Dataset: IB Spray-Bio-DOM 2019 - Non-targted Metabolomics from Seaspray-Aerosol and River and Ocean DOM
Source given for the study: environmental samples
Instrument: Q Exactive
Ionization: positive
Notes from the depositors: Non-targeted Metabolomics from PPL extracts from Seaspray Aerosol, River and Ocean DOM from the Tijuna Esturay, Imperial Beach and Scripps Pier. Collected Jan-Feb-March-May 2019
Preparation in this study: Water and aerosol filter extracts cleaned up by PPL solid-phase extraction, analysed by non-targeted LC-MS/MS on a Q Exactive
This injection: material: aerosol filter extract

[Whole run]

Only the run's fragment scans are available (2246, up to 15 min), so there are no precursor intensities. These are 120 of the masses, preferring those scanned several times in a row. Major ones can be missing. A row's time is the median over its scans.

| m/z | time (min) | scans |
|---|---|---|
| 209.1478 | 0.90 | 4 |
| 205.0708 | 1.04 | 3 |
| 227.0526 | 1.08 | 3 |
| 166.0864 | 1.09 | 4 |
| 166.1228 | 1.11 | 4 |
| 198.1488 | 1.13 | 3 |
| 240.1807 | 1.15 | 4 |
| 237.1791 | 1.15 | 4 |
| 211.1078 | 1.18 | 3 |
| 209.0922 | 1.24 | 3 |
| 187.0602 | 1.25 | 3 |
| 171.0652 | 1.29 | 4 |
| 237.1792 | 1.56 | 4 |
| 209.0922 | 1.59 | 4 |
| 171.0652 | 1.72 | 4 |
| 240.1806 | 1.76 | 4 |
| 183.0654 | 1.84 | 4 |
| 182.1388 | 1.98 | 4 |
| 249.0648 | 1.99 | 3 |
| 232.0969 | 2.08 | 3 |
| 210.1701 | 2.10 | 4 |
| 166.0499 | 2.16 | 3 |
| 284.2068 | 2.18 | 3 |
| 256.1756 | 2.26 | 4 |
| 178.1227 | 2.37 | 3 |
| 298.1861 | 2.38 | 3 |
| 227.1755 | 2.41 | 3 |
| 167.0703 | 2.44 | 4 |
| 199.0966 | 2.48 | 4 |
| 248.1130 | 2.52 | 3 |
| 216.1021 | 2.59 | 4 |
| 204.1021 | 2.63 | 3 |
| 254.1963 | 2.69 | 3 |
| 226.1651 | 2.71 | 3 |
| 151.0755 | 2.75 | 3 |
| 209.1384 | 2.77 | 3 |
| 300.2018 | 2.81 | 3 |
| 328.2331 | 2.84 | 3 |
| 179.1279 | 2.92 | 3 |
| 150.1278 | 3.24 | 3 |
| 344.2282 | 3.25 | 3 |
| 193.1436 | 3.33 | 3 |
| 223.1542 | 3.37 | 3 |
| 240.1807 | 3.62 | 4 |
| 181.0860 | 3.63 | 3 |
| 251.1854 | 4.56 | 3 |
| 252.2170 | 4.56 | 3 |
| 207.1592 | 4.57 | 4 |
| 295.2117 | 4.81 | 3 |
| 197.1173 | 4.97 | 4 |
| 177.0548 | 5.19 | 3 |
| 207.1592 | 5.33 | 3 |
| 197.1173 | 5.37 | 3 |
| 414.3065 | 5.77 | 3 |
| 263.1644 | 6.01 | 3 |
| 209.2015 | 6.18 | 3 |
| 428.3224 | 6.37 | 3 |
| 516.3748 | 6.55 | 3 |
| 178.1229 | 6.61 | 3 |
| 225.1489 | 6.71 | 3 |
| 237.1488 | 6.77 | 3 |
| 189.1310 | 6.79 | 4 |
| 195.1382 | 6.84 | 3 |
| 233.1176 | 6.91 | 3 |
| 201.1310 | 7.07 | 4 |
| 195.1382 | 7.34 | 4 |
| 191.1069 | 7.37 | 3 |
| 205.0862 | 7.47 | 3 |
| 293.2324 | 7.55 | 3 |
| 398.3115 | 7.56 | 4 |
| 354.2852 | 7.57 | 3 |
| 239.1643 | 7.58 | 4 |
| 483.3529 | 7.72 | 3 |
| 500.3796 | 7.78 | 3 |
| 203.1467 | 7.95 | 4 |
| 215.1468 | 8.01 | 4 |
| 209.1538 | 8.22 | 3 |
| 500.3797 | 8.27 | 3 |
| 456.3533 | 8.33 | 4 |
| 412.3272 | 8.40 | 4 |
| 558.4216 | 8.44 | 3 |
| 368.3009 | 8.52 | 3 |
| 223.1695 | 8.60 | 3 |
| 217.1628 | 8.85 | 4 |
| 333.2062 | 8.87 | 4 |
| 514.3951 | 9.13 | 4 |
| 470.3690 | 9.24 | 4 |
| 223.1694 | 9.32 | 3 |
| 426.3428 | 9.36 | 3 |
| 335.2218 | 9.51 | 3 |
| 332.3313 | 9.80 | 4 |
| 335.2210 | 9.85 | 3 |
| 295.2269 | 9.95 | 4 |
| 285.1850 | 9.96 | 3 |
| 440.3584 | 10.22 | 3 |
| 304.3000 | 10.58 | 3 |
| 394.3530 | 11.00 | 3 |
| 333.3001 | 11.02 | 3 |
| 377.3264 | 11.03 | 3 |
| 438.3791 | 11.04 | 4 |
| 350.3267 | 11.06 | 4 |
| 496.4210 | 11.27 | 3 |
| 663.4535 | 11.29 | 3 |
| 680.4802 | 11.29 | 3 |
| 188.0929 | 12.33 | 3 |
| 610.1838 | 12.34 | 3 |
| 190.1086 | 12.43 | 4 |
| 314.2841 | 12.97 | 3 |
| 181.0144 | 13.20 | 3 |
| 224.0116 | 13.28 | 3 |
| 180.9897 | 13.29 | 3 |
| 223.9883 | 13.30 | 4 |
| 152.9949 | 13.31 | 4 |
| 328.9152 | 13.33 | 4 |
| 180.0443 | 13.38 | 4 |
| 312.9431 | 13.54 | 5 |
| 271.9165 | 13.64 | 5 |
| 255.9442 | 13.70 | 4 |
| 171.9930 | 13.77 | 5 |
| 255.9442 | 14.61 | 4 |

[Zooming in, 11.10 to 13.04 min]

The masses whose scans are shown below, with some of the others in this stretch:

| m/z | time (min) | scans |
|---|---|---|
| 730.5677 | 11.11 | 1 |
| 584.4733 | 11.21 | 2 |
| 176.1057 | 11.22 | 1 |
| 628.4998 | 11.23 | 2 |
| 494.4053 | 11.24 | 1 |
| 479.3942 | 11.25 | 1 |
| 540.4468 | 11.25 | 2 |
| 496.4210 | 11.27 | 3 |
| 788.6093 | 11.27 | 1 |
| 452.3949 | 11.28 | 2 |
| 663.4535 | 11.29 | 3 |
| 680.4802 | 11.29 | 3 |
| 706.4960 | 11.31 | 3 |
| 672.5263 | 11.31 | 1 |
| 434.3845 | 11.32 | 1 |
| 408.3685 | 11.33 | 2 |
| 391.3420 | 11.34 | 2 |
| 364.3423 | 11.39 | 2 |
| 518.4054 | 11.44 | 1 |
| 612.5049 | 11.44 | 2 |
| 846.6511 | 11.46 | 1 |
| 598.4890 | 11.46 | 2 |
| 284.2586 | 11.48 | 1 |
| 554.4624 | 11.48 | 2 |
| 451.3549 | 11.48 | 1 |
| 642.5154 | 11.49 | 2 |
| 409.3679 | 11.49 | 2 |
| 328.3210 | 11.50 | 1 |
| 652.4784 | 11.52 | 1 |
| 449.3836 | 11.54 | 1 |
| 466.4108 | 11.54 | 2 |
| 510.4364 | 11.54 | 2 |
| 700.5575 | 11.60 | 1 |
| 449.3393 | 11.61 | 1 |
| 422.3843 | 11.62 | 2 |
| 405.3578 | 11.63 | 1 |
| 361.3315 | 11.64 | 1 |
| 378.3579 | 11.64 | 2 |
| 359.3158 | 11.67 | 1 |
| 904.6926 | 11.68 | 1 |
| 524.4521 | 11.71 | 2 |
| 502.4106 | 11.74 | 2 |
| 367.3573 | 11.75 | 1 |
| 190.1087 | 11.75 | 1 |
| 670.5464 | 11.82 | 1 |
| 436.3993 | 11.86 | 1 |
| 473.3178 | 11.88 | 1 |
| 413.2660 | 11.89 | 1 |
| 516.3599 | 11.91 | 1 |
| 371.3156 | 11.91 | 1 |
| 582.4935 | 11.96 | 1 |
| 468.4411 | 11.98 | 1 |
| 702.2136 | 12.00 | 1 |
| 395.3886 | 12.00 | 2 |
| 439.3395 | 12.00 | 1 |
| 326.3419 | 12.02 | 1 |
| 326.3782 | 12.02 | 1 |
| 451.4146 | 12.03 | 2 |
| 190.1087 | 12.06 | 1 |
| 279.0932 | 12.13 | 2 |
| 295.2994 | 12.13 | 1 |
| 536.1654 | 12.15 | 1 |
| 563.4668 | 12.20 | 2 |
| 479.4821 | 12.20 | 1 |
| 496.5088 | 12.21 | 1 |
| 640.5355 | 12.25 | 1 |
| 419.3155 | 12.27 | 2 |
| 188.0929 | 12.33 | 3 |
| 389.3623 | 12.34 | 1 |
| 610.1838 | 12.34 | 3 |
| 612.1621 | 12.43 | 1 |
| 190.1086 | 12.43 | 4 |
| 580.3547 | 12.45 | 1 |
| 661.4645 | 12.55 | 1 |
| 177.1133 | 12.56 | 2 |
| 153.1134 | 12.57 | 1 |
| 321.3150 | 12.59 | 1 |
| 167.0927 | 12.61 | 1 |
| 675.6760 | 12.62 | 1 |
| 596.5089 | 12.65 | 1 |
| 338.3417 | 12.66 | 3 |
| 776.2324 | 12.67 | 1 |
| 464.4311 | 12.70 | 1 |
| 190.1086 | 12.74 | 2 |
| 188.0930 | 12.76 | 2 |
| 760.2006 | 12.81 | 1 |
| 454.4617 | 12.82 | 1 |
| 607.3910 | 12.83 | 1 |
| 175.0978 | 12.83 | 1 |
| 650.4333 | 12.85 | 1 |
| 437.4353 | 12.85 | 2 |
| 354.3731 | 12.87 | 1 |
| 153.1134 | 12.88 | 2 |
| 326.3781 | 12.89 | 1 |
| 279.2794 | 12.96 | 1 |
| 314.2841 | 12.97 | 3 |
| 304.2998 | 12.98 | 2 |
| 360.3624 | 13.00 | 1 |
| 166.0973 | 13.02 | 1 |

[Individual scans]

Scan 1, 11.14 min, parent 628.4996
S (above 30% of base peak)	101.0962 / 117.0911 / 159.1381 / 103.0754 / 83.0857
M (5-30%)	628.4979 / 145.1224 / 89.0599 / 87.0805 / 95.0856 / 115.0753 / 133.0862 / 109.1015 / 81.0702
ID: Ion C32H70NO10+, likely [M+NH4]+ of C32H66O10; structure open.
Peaks: 81.0702 C6H9+; 83.0857 C6H11+; 87.0805 C5H11O+; 89.0599 C4H9O2+; 95.0856 C7H11+; 101.0962 C6H13O+; 103.0754 C5H11O2+; 109.1015 C8H13+; 115.0753 C6H11O2+; 117.0911 C6H13O2+; 133.0862 C6H13O3+; 145.1224 C8H17O2+; 159.1381 C9H19O2+; 628.4979 C32H70NO10+ (precursor)

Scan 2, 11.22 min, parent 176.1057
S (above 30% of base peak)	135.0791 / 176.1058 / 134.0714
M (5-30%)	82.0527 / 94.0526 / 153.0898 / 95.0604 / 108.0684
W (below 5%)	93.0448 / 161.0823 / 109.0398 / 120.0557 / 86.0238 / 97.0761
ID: Small ions: 134.0714 C7H8N3+. Formula: undetermined. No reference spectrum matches.

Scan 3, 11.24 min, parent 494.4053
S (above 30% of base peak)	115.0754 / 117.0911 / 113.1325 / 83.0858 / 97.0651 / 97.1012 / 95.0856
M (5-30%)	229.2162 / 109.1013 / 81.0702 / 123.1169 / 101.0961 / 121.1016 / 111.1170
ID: Ion C26H56NO7+, likely [M+NH4]+ of C26H52O7; structure open.
Peaks: 81.0702 C6H9+; 83.0858 C6H11+; 95.0856 C7H11+; 97.0651 C6H9O+; 97.1012 C7H13+; 101.0961 C6H13O+; 109.1013 C8H13+; 111.1170 C8H15+; 113.1325 C8H17+; 115.0754 C6H11O2+; 117.0911 C6H13O2+; 123.1169 C9H15+; 229.2162 C14H29O2+

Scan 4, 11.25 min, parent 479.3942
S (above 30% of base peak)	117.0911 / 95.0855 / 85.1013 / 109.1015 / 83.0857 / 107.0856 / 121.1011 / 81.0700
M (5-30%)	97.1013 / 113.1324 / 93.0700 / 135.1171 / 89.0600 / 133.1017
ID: The ion is C26H55O7+. A better scan would help confirm this.
Peaks: 81.0700 C6H9+; 83.0857 C6H11+; 85.1013 C6H13+; 93.0700 C7H9+; 95.0855 C7H11+; 97.1013 C7H13+; 107.0856 C8H11+; 109.1015 C8H13+; 113.1324 C8H17+; 117.0911 C6H13O2+; 133.1017 C10H13+; 135.1171 C10H15+

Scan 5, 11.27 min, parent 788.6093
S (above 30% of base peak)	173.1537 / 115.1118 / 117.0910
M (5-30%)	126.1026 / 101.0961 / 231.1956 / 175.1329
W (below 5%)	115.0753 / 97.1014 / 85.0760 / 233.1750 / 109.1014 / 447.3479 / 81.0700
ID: Ion C40H86NO13+, likely [M+NH4]+ of C40H82O13; structure open. Class: Organooxygen compounds.
Chance of each structure for C40H82O13 [M+NH4]+: CCCCOCC(C)OCC(C)OCC(C)OCC(C)OCC(C)OCC(C)OCC(C)OCC(C)OCC(C)OCC(C)OCC(C)OCC(C)O 49%; CCCCOC(C)COC(C)COC(C)COC(C)COC(C)COC(C)COC(C)COC(C)COC(C)COC(C)COC(C)COC(C)CO 15%; other 36%
Peaks: 101.0961 C6H13O+; 115.0753 C6H11O2+; 115.1118 C7H15O+; 117.0910 C6H13O2+; 173.1537 C10H21O2+; 175.1329 C9H19O3+; 231.1956 C13H27O3+

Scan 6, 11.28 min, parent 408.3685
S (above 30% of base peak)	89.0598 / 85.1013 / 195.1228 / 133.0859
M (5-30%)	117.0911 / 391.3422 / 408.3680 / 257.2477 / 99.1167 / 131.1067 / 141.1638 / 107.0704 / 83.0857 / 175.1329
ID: Ion C22H50NO5+, likely [M+NH4]+ of C22H46O5; structure open. Class: Organooxygen compounds.
Chance of each structure for C22H46O5 [M+NH4]+: CCCCCCCCCCOCC(C)OCC(C)OCC(C)OCC(C)O 25%; 2-[2-[2-(2-tetradecoxyethoxy)ethoxy]ethoxy]ethanol, CCCCCCCCCCCCCCOCCOCCOCCOCCO 14%; 1-[2-[2-[2-(2-butoxyethoxy)ethoxy]ethoxy]ethoxy]decane, CCCCCCCCCCOCCOCCOCCOCCOCCCC 10%; other 51%
Peaks: 83.0857 C6H11+; 85.1013 C6H13+; 99.1167 C7H15+; 107.0704 C4H11O3+; 117.0911 C6H13O2+; 131.1067 C7H15O2+; 141.1638 C10H21+; 175.1329 C9H19O3+; 195.1228 C8H19O5+; 391.3422 C22H47O5+; 408.3680 C22H50NO5+ (precursor)

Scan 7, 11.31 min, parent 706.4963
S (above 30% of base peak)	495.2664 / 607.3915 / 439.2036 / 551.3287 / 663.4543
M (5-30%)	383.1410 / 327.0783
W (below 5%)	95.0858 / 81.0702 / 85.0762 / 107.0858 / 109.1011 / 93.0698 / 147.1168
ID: Formula candidates: C44H69NO4P+ 0.14. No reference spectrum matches.

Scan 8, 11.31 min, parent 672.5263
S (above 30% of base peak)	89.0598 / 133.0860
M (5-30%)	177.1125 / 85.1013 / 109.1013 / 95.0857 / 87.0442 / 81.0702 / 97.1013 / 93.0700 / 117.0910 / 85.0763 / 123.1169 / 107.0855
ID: Tentatively CCCCCCCCCCCCCCOCCOCCOCCOCCOCCOCCOCCOCCOCCOCCO or a related isomer (C34H70O11, [M+NH4]+). Class: Organooxygen compounds.
Chance of each structure for C34H70O11 [M+NH4]+: CCCCCCCCCCCCCCOCCOCCOCCOCCOCCOCCOCCOCCOCCOCCO 38%; CCCCCCCCOCCOCCOCCOCCOCCOCCOCCOCCOCCOCCOCCCCCC 13%; CCCCCCCOCCOCCOCCOCCOCCOCCOCCOCCOCCOCCOCCCCCCC 5%; other 44%
Peaks: 81.0702 C6H9+; 85.1013 C6H13+; 87.0442 C4H7O2+; 89.0598 C4H9O2+; 93.0700 C7H9+; 95.0857 C7H11+; 97.1013 C7H13+; 107.0855 C8H11+; 109.1013 C8H13+; 117.0910 C6H13O2+; 123.1169 C9H15+; 133.0860 C6H13O3+; 177.1125 C8H17O4+

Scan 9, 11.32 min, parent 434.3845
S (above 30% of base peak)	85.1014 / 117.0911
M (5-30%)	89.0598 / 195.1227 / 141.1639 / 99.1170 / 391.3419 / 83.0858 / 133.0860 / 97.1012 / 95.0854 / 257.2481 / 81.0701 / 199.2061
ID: Best ion formula, uncertain: C24H52NO5+.
Chance of each structure for C24H48O5 [M+NH4]+: 2-[2-(2-hydroxyethoxy)ethoxy]ethyl octadecanoate, CCCCCCCCCCCCCCCCCC(=O)OCCOCCOCCO 20%; other 80%
Peaks: 81.0701 C6H9+; 83.0858 C6H11+; 85.1014 C6H13+; 95.0854 C7H11+; 97.1012 C7H13+; 99.1170 C7H15+; 117.0911 C6H13O2+; 141.1639 C10H21+; 195.1227 C8H19O5+; 199.2061 C13H27O+; 257.2481 C16H33O2+; 391.3419 C22H47O5+

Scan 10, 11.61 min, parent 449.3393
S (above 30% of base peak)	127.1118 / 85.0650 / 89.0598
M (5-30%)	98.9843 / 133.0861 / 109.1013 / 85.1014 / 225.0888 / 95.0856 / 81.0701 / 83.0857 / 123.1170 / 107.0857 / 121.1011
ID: Small ions: 133.0861 C6H13O3+, 127.1118 C8H15O+, 123.1170 C9H15+, 109.1013 C8H13+, 107.0857 C8H11+, 95.0856 C7H11+, 89.0598 C4H9O2+, 85.1014 C6H13+, 85.0650 C5H9O+, 83.0857 C6H11+, 81.0701 C6H9+. Formula candidates: C24H50O5P+ 0.14. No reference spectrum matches.

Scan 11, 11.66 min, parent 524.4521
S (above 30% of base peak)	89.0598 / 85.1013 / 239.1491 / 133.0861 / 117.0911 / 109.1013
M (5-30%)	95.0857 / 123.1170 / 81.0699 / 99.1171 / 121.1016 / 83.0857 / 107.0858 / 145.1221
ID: Ion C28H62NO7+, likely [M+NH4]+ of C28H58O7; structure open. Class: Organooxygen compounds.
Chance of each structure for C28H58O7 [M+NH4]+: CCCCCCCCCCOCC(C)OCC(C)OCC(C)OCC(C)OCC(C)OCC(C)O (in silico) 11%; CCCCCCCCCCCCCCCCOCCOCCOCCOCCOCCOCCO 5%; CCCCCCCCCCCCCOCC(C)OCC(C)OCC(C)OCCOCCOCCO 4%; other 80%
Peaks: 81.0699 C6H9+; 83.0857 C6H11+; 85.1013 C6H13+; 95.0857 C7H11+; 99.1171 C7H15+; 107.0858 C8H11+; 109.1013 C8H13+; 117.0911 C6H13O2+; 123.1170 C9H15+; 145.1221 C8H17O2+; 239.1491 C10H23O6+

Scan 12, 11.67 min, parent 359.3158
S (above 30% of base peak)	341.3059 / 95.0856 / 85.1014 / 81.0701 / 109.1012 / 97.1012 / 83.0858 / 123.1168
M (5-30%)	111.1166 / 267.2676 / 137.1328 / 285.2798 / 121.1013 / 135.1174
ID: Level 3: C21H42O4 | [M+H]+ | MG 18:0 or isomer. Class: monoacylglycerol.
Peaks: 81.0701 C6H9+; 83.0858 C6H11+; 85.1014 C6H13+; 95.0856 C7H11+; 97.1012 C7H13+; 109.1012 C8H13+; 111.1166 C8H15+; 123.1168 C9H15+; 135.1174 C10H15+; 137.1328 C10H17+; 267.2676 C18H35O+; 285.2798 C18H37O2+; 341.3059 C21H41O3+

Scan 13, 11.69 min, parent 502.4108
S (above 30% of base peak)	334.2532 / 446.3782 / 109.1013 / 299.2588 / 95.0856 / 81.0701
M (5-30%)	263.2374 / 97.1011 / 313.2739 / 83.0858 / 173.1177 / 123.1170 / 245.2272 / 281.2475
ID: Ion C28H56NO6+, likely [M+NH4]+ of C28H52O6; structure open. A better scan would help confirm this.
Peaks: 81.0701 C6H9+; 83.0858 C6H11+; 95.0856 C7H11+; 97.1011 C7H13+; 109.1013 C8H13+; 123.1170 C9H15+; 173.1177 C9H17O3+; 245.2272 C18H29+; 263.2374 C18H31O+; 281.2475 C18H33O2+; 299.2588 C18H35O3+; 313.2739 C19H37O3+

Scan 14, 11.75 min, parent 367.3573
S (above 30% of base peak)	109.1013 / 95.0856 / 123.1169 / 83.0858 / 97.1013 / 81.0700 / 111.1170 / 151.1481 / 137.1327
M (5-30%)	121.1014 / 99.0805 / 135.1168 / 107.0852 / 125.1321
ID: Ion C24H47O2+, likely [M+H]+ of C24H46O2; structure open.
Peaks: 81.0700 C6H9+; 83.0858 C6H11+; 95.0856 C7H11+; 97.1013 C7H13+; 99.0805 C6H11O+; 107.0852 C8H11+; 109.1013 C8H13+; 111.1170 C8H15+; 123.1169 C9H15+; 125.1321 C9H17+; 135.1168 C10H15+; 137.1327 C10H17+; 151.1481 C11H19+

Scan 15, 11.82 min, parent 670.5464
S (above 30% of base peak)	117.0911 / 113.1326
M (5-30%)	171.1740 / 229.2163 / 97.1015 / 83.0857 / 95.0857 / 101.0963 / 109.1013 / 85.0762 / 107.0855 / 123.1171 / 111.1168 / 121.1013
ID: Ion C35H76NO10+, likely [M+NH4]+ of C35H72O10; structure open. Class: Organooxygen compounds.
Chance of each structure for C35H72O10 [M+NH4]+: CCCCCCCCOCC(C)OCC(C)OCC(C)OCC(C)OCC(C)OCC(C)OCC(C)OCC(C)OCC(C)O (in silico) 13%; other 87%
Peaks: 83.0857 C6H11+; 95.0857 C7H11+; 97.1015 C7H13+; 101.0963 C6H13O+; 107.0855 C8H11+; 109.1013 C8H13+; 111.1168 C8H15+; 113.1326 C8H17+; 117.0911 C6H13O2+; 123.1171 C9H15+; 171.1740 C11H23O+; 229.2163 C14H29O2+

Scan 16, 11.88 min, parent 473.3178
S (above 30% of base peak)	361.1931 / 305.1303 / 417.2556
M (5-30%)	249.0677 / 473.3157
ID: Ion C29H46O3P+, likely [M+H]+ of C29H45O3P; structure open. Class: Benzene and substituted derivatives.
Chance of each structure for C29H45O3P [M+H]+: CC(C)(C)c1ccc(OP(C)(=O)Oc2ccc(C(C)(C)C)cc2C(C)(C)C)c(C(C)(C)C)c1 25%; bis(2,4-ditert-butylphenyl) methyl phosphite, COP(Oc1ccc(C(C)(C)C)cc1C(C)(C)C)Oc1ccc(C(C)(C)C)cc1C(C)(C)C 14%; Cc1cc(C(C)(C)C)c(OP(O)Oc2ccc(C(C)(C)C)cc2C(C)(C)C)c(C(C)(C)C)c1 11%; other 50%
Peaks: 249.0677 C13H14O3P+; 305.1303 C17H22O3P+; 361.1931 C21H30O3P+; 417.2556 C25H38O3P+; 473.3157 C29H46O3P+ (precursor)

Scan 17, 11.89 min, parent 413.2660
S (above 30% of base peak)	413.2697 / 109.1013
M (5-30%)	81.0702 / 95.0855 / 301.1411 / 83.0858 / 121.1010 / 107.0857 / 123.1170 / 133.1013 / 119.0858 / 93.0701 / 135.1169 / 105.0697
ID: Small ions: 135.1169 C10H15+, 133.1013 C10H13+, 123.1170 C9H15+, 119.0858 C9H11+, 109.1013 C8H13+, 107.0857 C8H11+, 105.0697 C8H9+, 95.0855 C7H11+, 93.0701 C7H9+, 83.0858 C6H11+, 81.0702 C6H9+. Formula candidates: C19H42O7P+ 0.12. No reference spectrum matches.

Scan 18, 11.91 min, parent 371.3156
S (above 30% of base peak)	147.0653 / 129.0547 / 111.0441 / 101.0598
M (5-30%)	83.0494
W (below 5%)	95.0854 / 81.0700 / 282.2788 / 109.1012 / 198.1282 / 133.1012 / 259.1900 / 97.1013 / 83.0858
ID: Level 3: C22H42O4 | [M+H]+ | Di(2-ethylhexyl) adipate or isomer | CCCCC(CC)COC(=O)CCCCC(=O)OCC(CC)CCCC. Compound class: Lipids and lipid-like molecules > Fatty Acyls.
Peaks: 101.0598 C5H9O2+; 111.0441 C6H7O2+; 129.0547 C6H9O3+; 147.0653 C6H11O4+; 259.1900 C14H27O4+

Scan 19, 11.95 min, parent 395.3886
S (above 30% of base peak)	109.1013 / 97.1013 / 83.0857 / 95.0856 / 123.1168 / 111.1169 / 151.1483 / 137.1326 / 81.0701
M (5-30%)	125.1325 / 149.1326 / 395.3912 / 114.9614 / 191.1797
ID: The ion is C26H51O2+.
Peaks: 81.0701 C6H9+; 83.0857 C6H11+; 95.0856 C7H11+; 97.1013 C7H13+; 109.1013 C8H13+; 111.1169 C8H15+; 123.1168 C9H15+; 125.1325 C9H17+; 137.1326 C10H17+; 149.1326 C11H17+; 151.1483 C11H19+; 191.1797 C14H23+; 395.3912 C26H51O2+ (precursor)

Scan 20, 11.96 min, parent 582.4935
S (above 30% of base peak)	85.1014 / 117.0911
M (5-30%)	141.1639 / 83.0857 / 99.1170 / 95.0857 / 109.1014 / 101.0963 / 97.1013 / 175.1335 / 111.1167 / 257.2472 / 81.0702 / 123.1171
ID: Ion C31H68NO8+, likely [M+NH4]+ of C31H64O8; structure open. Class: Organooxygen compounds.
Chance of each structure for C31H64O8 [M+NH4]+: CCCCCCCCCCOCC(C)OCC(C)OCC(C)OCC(C)OCC(C)OCC(C)OCC(C)O (in silico) 12%; other 88%
Peaks: 81.0702 C6H9+; 83.0857 C6H11+; 85.1014 C6H13+; 95.0857 C7H11+; 97.1013 C7H13+; 99.1170 C7H15+; 101.0963 C6H13O+; 109.1014 C8H13+; 111.1167 C8H15+; 117.0911 C6H13O2+; 123.1171 C9H15+; 141.1639 C10H21+; 175.1335 C9H19O3+; 257.2472 C16H33O2+

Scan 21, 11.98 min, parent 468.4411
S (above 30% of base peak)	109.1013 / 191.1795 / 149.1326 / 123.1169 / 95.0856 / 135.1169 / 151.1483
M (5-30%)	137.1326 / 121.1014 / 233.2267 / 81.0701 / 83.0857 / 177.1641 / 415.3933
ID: The ion is C29H58NO3+.
Peaks: 81.0701 C6H9+; 83.0857 C6H11+; 95.0856 C7H11+; 109.1013 C8H13+; 123.1169 C9H15+; 135.1169 C10H15+; 137.1326 C10H17+; 149.1326 C11H17+; 151.1483 C11H19+; 177.1641 C13H21+; 191.1795 C14H23+; 233.2267 C17H29+; 415.3933 C29H51O+

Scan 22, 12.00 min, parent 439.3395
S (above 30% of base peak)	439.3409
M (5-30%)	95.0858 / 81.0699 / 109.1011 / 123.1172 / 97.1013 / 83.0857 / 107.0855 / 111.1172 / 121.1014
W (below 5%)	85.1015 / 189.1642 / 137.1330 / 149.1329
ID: Small ions: 149.1329 C11H17+, 137.1330 C10H17+, 123.1172 C9H15+, 111.1172 C8H15+, 109.1011 C8H13+, 107.0855 C8H11+, 97.1013 C7H13+, 95.0858 C7H11+, 85.1015 C6H13+, 83.0857 C6H11+, 81.0699 C6H9+. Formula candidates: C30H47S+ 0.36. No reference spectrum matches.

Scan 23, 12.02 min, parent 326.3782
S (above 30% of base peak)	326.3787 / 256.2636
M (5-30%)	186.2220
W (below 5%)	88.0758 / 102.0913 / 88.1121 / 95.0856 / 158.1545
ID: Best ion formula, uncertain: C22H48N+. The call may need more than this one scan.

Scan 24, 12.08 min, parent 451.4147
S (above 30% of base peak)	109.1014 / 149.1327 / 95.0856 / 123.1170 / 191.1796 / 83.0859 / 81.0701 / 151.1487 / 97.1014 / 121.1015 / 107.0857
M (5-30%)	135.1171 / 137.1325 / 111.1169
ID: Best ion formula, uncertain: C29H55O3+.
Peaks: 81.0701 C6H9+; 83.0859 C6H11+; 95.0856 C7H11+; 97.1014 C7H13+; 107.0857 C8H11+; 109.1014 C8H13+; 111.1169 C8H15+; 123.1170 C9H15+; 135.1171 C10H15+; 137.1325 C10H17+; 149.1327 C11H17+; 151.1487 C11H19+; 191.1796 C14H23+

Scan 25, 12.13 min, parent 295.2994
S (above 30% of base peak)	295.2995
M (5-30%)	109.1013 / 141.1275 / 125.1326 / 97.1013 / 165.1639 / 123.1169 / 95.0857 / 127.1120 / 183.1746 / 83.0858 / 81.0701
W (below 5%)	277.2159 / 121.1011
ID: The ion is C20H39O+.
Peaks: 81.0701 C6H9+; 83.0858 C6H11+; 95.0857 C7H11+; 97.1013 C7H13+; 109.1013 C8H13+; 123.1169 C9H15+; 125.1326 C9H17+; 127.1120 C8H15O+; 141.1275 C9H17O+; 165.1639 C12H21+; 183.1746 C12H23O+; 295.2995 C20H39O+ (precursor)

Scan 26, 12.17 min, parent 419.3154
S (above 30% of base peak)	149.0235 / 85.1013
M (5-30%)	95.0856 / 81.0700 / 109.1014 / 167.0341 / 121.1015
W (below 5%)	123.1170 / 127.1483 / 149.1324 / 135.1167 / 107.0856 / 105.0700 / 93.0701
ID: The ion is C26H43O4+. Class: Benzene and substituted derivatives.
Peaks: 81.0700 C6H9+; 85.1013 C6H13+; 95.0856 C7H11+; 109.1014 C8H13+; 123.1170 C9H15+; 127.1483 C9H19+; 149.0235 C8H5O3+; 167.0341 C8H7O4+

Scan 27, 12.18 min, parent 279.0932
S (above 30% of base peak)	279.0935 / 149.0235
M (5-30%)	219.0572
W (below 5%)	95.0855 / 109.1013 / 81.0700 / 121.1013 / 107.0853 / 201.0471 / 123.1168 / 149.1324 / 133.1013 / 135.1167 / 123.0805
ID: Best ion formula, uncertain: C18H16OP+.

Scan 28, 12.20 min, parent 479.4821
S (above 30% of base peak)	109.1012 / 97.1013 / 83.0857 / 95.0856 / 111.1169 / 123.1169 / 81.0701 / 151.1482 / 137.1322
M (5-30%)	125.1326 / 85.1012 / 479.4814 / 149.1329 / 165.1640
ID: A weak lead: FA 32:1, C32H62O2, [M+H]+.
Peaks: 81.0701 C6H9+; 83.0857 C6H11+; 85.1012 C6H13+; 95.0856 C7H11+; 97.1013 C7H13+; 109.1012 C8H13+; 111.1169 C8H15+; 123.1169 C9H15+; 125.1326 C9H17+; 137.1322 C10H17+; 149.1329 C11H17+; 151.1482 C11H19+; 165.1640 C12H21+; 479.4814 C32H63O2+ (precursor)

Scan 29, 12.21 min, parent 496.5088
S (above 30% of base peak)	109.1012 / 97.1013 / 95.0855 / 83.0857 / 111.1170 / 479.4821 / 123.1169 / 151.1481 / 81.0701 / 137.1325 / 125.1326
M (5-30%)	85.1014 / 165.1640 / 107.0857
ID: Comes out with scan 28, and the two masses fit one molecule, C32H62O2, as [M+H]+ there and [M+NH4]+ here. So this ion is probably C32H66NO2+.
Peaks: 81.0701 C6H9+; 83.0857 C6H11+; 85.1014 C6H13+; 95.0855 C7H11+; 97.1013 C7H13+; 107.0857 C8H11+; 109.1012 C8H13+; 111.1170 C8H15+; 123.1169 C9H15+; 125.1326 C9H17+; 137.1325 C10H17+; 151.1481 C11H19+; 165.1640 C12H21+; 479.4821 C32H63O2+

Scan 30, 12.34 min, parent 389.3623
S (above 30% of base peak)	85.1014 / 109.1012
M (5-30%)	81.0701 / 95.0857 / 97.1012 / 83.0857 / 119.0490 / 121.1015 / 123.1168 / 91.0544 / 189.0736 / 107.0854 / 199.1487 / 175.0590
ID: Best ion formula, uncertain: C23H49O4+.
Peaks: 81.0701 C6H9+; 83.0857 C6H11+; 85.1014 C6H13+; 91.0544 C7H7+; 95.0857 C7H11+; 97.1012 C7H13+; 107.0854 C8H11+; 109.1012 C8H13+; 123.1168 C9H15+

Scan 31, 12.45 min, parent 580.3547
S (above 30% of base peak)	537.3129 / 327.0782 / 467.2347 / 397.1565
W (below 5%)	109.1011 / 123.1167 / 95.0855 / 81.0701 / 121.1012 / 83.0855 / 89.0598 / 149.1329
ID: Formula candidates: C35H51NO4P+ 0.14. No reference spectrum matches.

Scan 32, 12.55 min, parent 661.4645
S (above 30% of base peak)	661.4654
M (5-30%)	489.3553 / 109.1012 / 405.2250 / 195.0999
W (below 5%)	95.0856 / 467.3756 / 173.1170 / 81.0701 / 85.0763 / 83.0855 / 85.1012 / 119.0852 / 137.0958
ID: Best ion formula, uncertain: C37H66NaO8+.
Peaks: 81.0701 C6H9+; 83.0855 C6H11+; 85.1012 C6H13+; 95.0856 C7H11+; 109.1012 C8H13+; 119.0852 C9H11+; 137.0958 C9H13O+; 173.1170 C9H17O3+; 195.0999 C9H16NaO3+; 405.2250 C21H34NaO6+; 489.3553 C28H50NaO5+; 661.4654 C37H66NaO8+ (precursor)

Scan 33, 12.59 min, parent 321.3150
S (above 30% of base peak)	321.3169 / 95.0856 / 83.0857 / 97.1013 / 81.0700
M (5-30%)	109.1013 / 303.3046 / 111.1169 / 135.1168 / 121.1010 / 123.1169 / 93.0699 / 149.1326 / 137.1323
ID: The ion is C22H41O+. Possibly formed in the source.
Peaks: 81.0700 C6H9+; 83.0857 C6H11+; 93.0699 C7H9+; 95.0856 C7H11+; 97.1013 C7H13+; 109.1013 C8H13+; 111.1169 C8H15+; 123.1169 C9H15+; 135.1168 C10H15+; 137.1323 C10H17+; 149.1326 C11H17+; 303.3046 C22H39+; 321.3169 C22H41O+ (precursor)

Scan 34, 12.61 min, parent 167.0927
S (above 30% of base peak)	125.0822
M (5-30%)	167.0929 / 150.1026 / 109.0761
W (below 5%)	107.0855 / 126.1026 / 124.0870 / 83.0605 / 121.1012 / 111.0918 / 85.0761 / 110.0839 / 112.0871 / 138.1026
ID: Ion C7H11N4O+, likely [M+H]+ of C7H10N4O; structure open. Class: Organonitrogen compounds.
Chance of each structure for C7H10N4O [M+H]+: CC(=O)Nc1nc(C)nc(C)n1 (in silico) 9%; CC(=O)Nc1nnc(C)c(C)n1 (in silico) 5%; N-(4-amino-2-methylpyrimidin-5-yl)acetamide, CC(=O)Nc1cnc(C)nc1N 4%; other 82%
Peaks: 109.0761 C6H9N2+; 125.0822 C5H9N4+; 167.0929 C7H11N4O+ (precursor)

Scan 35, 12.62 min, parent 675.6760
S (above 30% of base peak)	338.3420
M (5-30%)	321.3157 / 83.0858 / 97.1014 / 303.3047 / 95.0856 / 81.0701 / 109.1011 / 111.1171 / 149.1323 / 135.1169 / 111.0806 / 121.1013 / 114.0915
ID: The ion is C44H87N2O2+. Class: Fatty Acyls.
Peaks: 81.0701 C6H9+; 83.0858 C6H11+; 95.0856 C7H11+; 97.1014 C7H13+; 109.1011 C8H13+; 111.0806 C7H11O+; 111.1171 C8H15+; 114.0915 C6H12NO+; 135.1169 C10H15+; 149.1323 C11H17+; 303.3047 C22H39+; 321.3157 C22H41O+; 338.3420 C22H44NO+

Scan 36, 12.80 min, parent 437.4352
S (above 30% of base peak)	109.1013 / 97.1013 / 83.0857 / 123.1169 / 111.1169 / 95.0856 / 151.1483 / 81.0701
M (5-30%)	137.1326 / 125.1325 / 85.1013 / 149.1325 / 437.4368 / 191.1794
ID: Ion C29H57O2+, likely [M+H]+ of C29H56O2; structure open.
Peaks: 81.0701 C6H9+; 83.0857 C6H11+; 85.1013 C6H13+; 95.0856 C7H11+; 97.1013 C7H13+; 109.1013 C8H13+; 111.1169 C8H15+; 123.1169 C9H15+; 125.1325 C9H17+; 137.1326 C10H17+; 149.1325 C11H17+; 151.1483 C11H19+; 191.1794 C14H23+; 437.4368 C29H57O2+ (precursor)

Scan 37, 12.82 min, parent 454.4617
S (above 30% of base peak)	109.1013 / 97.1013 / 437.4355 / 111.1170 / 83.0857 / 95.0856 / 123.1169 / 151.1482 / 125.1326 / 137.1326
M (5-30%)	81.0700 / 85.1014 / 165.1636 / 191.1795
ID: Comes out with scan 36, and together they fit one molecule, C29H56O2, as [M+H]+ there and [M+NH4]+ here. That would make the ion C29H60NO2+.
Peaks: 81.0700 C6H9+; 83.0857 C6H11+; 85.1014 C6H13+; 95.0856 C7H11+; 97.1013 C7H13+; 109.1013 C8H13+; 111.1170 C8H15+; 123.1169 C9H15+; 125.1326 C9H17+; 137.1326 C10H17+; 151.1482 C11H19+; 165.1636 C12H21+; 191.1795 C14H23+; 437.4355 C29H57O2+

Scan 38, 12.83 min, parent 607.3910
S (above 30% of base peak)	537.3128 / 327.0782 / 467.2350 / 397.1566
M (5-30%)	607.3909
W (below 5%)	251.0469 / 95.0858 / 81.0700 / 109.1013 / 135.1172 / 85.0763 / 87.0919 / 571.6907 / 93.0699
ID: Ion C38H56O4P+, likely [M+H]+ of C38H55O4P; structure open. Class: Organic phosphoric acids and derivatives.
Chance of each structure for C38H55O4P [M+H]+: CCC(C)(C)c1ccc(OP(=O)(Oc2ccccc2)Oc2ccc(C(C)(C)CC)cc2C(C)(C)CC)c(C(C)(C)CC)c1 (in silico) 11%; CCC(C)(C)c1ccc(OP(=O)(Oc2ccc(C(C)(C)CC)cc2)Oc2ccc(C(C)(C)CC)cc2C(C)(C)CC)cc1 (in silico) 5%; other 84%
Peaks: 251.0469 C12H12O4P+; 327.0782 C18H16O4P+; 397.1566 C23H26O4P+; 467.2350 C28H36O4P+; 537.3128 C33H46O4P+; 607.3909 C38H56O4P+ (precursor)

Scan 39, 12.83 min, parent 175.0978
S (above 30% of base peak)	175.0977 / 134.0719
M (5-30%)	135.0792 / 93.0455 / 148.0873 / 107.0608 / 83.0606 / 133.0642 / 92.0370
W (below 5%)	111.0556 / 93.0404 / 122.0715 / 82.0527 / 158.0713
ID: The ion is C9H11N4+.
Peaks: 83.0606 C4H7N2+; 93.0455 C5H5N2+; 107.0608 C6H7N2+; 122.0715 C6H8N3+; 133.0642 C7H7N3+•; 134.0719 C7H8N3+; 135.0792 C7H9N3+•; 148.0873 C8H10N3+; 158.0713 C9H8N3+; 175.0977 C9H11N4+ (precursor)

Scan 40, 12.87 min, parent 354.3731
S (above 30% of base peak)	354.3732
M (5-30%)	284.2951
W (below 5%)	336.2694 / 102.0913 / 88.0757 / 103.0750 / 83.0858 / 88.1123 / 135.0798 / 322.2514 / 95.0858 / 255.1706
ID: Ion C23H48NO+, likely [M+H]+ of C23H47NO; structure open. Class: Fatty Acyls.
Chance of each structure for C23H47NO [M+H]+: amylamine-C18:0, CCCCCCCCCCCCCCCCCC(=O)NCCCCC 23%; N-(3-methylbutyl)octadecanamide, CCCCCCCCCCCCCCCCCC(=O)NCCC(C)C 13%; CCCCCCCCCCCCCCCCCC(=O)NCC(C)CC (in silico) 9%; other 55%
Peaks: 83.0858 C6H11+; 88.0757 C4H10NO+; 102.0913 C5H12NO+; 284.2951 C18H38NO+; 354.3732 C23H48NO+ (precursor)

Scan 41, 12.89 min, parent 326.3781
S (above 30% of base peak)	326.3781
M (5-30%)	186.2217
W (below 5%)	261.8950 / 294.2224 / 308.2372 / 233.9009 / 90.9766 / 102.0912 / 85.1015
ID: The ion is C22H48N+.

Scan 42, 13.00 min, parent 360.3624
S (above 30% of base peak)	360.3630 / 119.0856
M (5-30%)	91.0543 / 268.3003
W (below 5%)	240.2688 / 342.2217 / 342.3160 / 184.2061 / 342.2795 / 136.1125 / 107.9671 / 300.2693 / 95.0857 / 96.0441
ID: The ion is C25H46N+. Class: Benzene and substituted derivatives.
Peaks: 91.0543 C7H7+; 119.0856 C9H11+; 136.1125 C9H14N+; 184.2061 C12H26N+; 240.2688 C16H34N+; 268.3003 C18H38N+; 360.3630 C25H46N+ (precursor)

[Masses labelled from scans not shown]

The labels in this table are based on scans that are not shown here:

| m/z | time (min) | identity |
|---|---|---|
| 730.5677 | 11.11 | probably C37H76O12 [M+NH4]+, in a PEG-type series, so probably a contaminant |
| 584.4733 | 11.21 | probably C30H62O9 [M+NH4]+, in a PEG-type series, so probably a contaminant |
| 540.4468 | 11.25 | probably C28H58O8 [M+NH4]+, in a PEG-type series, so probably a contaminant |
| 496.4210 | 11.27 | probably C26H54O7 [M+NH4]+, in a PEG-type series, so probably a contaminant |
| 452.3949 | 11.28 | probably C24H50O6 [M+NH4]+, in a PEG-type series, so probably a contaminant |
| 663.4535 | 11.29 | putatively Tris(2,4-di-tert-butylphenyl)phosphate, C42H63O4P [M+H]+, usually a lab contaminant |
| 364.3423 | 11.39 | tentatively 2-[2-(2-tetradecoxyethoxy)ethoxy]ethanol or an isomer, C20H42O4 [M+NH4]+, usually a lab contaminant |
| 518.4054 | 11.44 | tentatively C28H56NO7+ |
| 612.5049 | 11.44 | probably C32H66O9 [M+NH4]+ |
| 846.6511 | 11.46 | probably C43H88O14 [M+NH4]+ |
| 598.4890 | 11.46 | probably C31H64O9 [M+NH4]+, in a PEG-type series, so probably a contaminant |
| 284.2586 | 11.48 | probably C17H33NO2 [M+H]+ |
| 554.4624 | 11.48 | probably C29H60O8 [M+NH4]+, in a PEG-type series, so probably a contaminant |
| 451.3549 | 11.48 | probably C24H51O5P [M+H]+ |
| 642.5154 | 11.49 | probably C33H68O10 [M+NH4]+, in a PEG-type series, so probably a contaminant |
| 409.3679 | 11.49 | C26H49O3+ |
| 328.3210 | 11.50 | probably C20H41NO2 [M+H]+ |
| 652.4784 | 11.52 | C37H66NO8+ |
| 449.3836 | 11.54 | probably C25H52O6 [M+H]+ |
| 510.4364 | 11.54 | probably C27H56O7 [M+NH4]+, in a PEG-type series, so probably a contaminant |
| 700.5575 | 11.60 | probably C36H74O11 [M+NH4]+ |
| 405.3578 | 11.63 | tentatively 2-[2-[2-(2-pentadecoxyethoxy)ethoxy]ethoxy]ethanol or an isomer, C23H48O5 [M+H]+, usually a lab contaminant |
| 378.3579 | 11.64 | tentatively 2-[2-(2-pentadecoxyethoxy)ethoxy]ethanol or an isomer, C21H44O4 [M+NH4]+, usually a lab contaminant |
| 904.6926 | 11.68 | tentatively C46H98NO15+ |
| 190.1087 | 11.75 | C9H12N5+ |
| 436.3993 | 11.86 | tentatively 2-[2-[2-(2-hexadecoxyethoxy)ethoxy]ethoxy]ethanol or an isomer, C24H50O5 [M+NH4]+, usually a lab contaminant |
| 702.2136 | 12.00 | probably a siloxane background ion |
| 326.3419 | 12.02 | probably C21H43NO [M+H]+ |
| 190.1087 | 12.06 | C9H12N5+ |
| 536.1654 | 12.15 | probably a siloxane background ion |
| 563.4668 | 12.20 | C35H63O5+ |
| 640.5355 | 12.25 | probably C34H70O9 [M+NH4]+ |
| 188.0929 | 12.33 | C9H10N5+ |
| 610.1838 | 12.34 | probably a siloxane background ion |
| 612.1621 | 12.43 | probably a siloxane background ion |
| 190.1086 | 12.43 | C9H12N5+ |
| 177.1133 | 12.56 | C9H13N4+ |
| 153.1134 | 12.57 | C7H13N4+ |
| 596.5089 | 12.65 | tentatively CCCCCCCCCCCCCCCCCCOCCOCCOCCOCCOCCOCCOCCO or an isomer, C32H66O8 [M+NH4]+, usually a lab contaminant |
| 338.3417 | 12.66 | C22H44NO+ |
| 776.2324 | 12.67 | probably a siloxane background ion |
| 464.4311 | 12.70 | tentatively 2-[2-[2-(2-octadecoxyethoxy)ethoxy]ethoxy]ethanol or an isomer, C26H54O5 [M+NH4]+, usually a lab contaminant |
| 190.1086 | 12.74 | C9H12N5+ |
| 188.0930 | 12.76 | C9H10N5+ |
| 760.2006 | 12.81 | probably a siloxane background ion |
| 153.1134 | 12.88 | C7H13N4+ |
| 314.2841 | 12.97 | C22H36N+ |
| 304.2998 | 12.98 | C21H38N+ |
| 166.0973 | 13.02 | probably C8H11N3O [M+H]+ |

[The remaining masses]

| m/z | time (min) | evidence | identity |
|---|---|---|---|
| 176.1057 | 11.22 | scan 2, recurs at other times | unknown (perhaps background, or a peak's tail) |
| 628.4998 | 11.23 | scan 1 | probably C32H66O10 [M+NH4]+, in a PEG-type series, so probably a contaminant |
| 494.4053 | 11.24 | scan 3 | probably C26H52O7 [M+NH4]+ |
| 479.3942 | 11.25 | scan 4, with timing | probably [M+H]+ of the molecule that gives 496.4210 (C26H54O7), in a PEG-type series, so probably a contaminant |
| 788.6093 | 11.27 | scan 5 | probably C40H82O13 [M+NH4]+ |
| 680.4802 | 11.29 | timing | probably [M+NH4]+ of the molecule that gives 663.4535 (putatively Tris(2,4-di-tert-butylphenyl)phosphate), usually a lab contaminant |
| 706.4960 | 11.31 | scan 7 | unknown |
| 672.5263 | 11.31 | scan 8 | tentatively CCCCCCCCCCCCCCOCCOCCOCCOCCOCCOCCOCCOCCOCCOCCO or an isomer, C34H70O11 [M+NH4]+, usually a lab contaminant |
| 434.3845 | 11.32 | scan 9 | tentatively C24H52NO5+ |
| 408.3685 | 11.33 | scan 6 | probably C22H46O5 [M+NH4]+, in a PEG-type series, so probably a contaminant |
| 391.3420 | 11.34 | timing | probably [M+H]+ of the molecule that gives 408.3685 (C22H46O5), in a PEG-type series, so probably a contaminant |
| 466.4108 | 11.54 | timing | probably [M+NH4]+ of the molecule that gives 449.3836 (C25H52O6) |
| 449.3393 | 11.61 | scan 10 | unknown |
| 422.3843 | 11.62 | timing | probably [M+NH4]+ of the molecule that gives 405.3578 (C23H48O5), usually a lab contaminant |
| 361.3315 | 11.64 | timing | probably [M+H]+ of the molecule that gives 378.3579 (tentatively 2-[2-(2-pentadecoxyethoxy)ethoxy]ethanol or an isomer), usually a lab contaminant |
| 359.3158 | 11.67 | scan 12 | tentatively MG 18:0 or an isomer, C21H42O4 [M+H]+ |
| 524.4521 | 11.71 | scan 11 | probably C28H58O7 [M+NH4]+ |
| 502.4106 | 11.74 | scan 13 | probably C28H52O6 [M+NH4]+ |
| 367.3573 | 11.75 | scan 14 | probably C24H46O2 [M+H]+ |
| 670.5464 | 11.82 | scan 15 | probably C35H72O10 [M+NH4]+ |
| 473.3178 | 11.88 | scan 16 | probably C29H45O3P [M+H]+ |
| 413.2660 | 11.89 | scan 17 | unknown |
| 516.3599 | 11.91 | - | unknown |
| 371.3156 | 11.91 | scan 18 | tentatively Di(2-ethylhexyl) adipate or an isomer, C22H42O4 [M+H]+, usually a lab contaminant |
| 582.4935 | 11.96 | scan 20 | probably C31H64O8 [M+NH4]+ |
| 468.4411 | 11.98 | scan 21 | C29H58NO3+ |
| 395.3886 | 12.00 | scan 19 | C26H51O2+ |
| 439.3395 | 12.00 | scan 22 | unknown |
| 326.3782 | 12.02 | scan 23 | tentatively C22H48N+ |
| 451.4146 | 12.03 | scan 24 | tentatively C29H55O3+ |
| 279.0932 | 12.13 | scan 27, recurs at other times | tentatively C18H16OP+ (perhaps background, or a peak's tail) |
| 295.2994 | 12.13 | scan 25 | C20H39O+ |
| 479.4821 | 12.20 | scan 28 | tentatively FA 32:1, C32H62O2 [M+H]+ |
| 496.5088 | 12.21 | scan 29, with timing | probably [M+NH4]+ of the molecule that gives 479.4821 (tentatively FA 32:1) |
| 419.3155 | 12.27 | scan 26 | C26H43O4+ |
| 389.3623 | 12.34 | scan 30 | tentatively C23H49O4+ |
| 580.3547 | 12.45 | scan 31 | unknown |
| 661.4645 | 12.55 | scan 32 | tentatively C37H66NaO8+ |
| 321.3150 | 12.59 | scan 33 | C22H41O+ |
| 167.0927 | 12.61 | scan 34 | probably C7H10N4O [M+H]+ |
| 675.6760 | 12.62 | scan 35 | C44H87N2O2+ |
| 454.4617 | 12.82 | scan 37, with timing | probably [M+NH4]+ of the molecule that gives 437.4353 (C29H56O2) |
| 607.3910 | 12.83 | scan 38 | probably C38H55O4P [M+H]+ |
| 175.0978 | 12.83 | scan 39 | C9H11N4+ |
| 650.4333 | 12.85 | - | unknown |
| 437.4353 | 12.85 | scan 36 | probably C29H56O2 [M+H]+ |
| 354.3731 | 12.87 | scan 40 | probably C23H47NO [M+H]+ |
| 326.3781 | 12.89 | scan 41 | probably C22H48N+ |
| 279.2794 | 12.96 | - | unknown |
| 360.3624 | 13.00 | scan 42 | C25H46N+ |

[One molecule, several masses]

- At 11.27 min, 2 masses probably come from one molecule, C26H54O7, in a PEG-type series, so probably a contaminant: 496.4210 [M+NH4]+ and 479.3942 [M+H]+.
- At 11.29 min, 2 masses probably come from one molecule, putatively Tris(2,4-di-tert-butylphenyl)phosphate (C42H63O4P), usually a lab contaminant: 663.4535 [M+H]+ and 680.4802 [M+NH4]+.
- At 11.33 min, 2 masses probably come from one molecule, C22H46O5, in a PEG-type series, so probably a contaminant: 408.3685 [M+NH4]+ and 391.3420 [M+H]+.
- At 11.54 min, 2 masses probably come from one molecule, C25H52O6: 449.3836 [M+H]+ and 466.4108 [M+NH4]+.
- At 11.63 min, 2 masses probably come from one molecule, tentatively 2-[2-[2-(2-pentadecoxyethoxy)ethoxy]ethoxy]ethanol or an isomer (C23H48O5), usually a lab contaminant: 405.3578 [M+H]+ and 422.3843 [M+NH4]+.
- At 11.64 min, 2 masses probably come from one molecule, tentatively 2-[2-(2-pentadecoxyethoxy)ethoxy]ethanol or an isomer (C21H44O4), usually a lab contaminant: 378.3579 [M+NH4]+ and 361.3315 [M+H]+.
- At 12.20 min, 2 masses probably come from one molecule, tentatively FA 32:1 (C32H62O2): 479.4821 [M+H]+ and 496.5088 [M+NH4]+.
- At 12.85 min, 2 masses probably come from one molecule, C29H56O2: 437.4353 [M+H]+ and 454.4617 [M+NH4]+.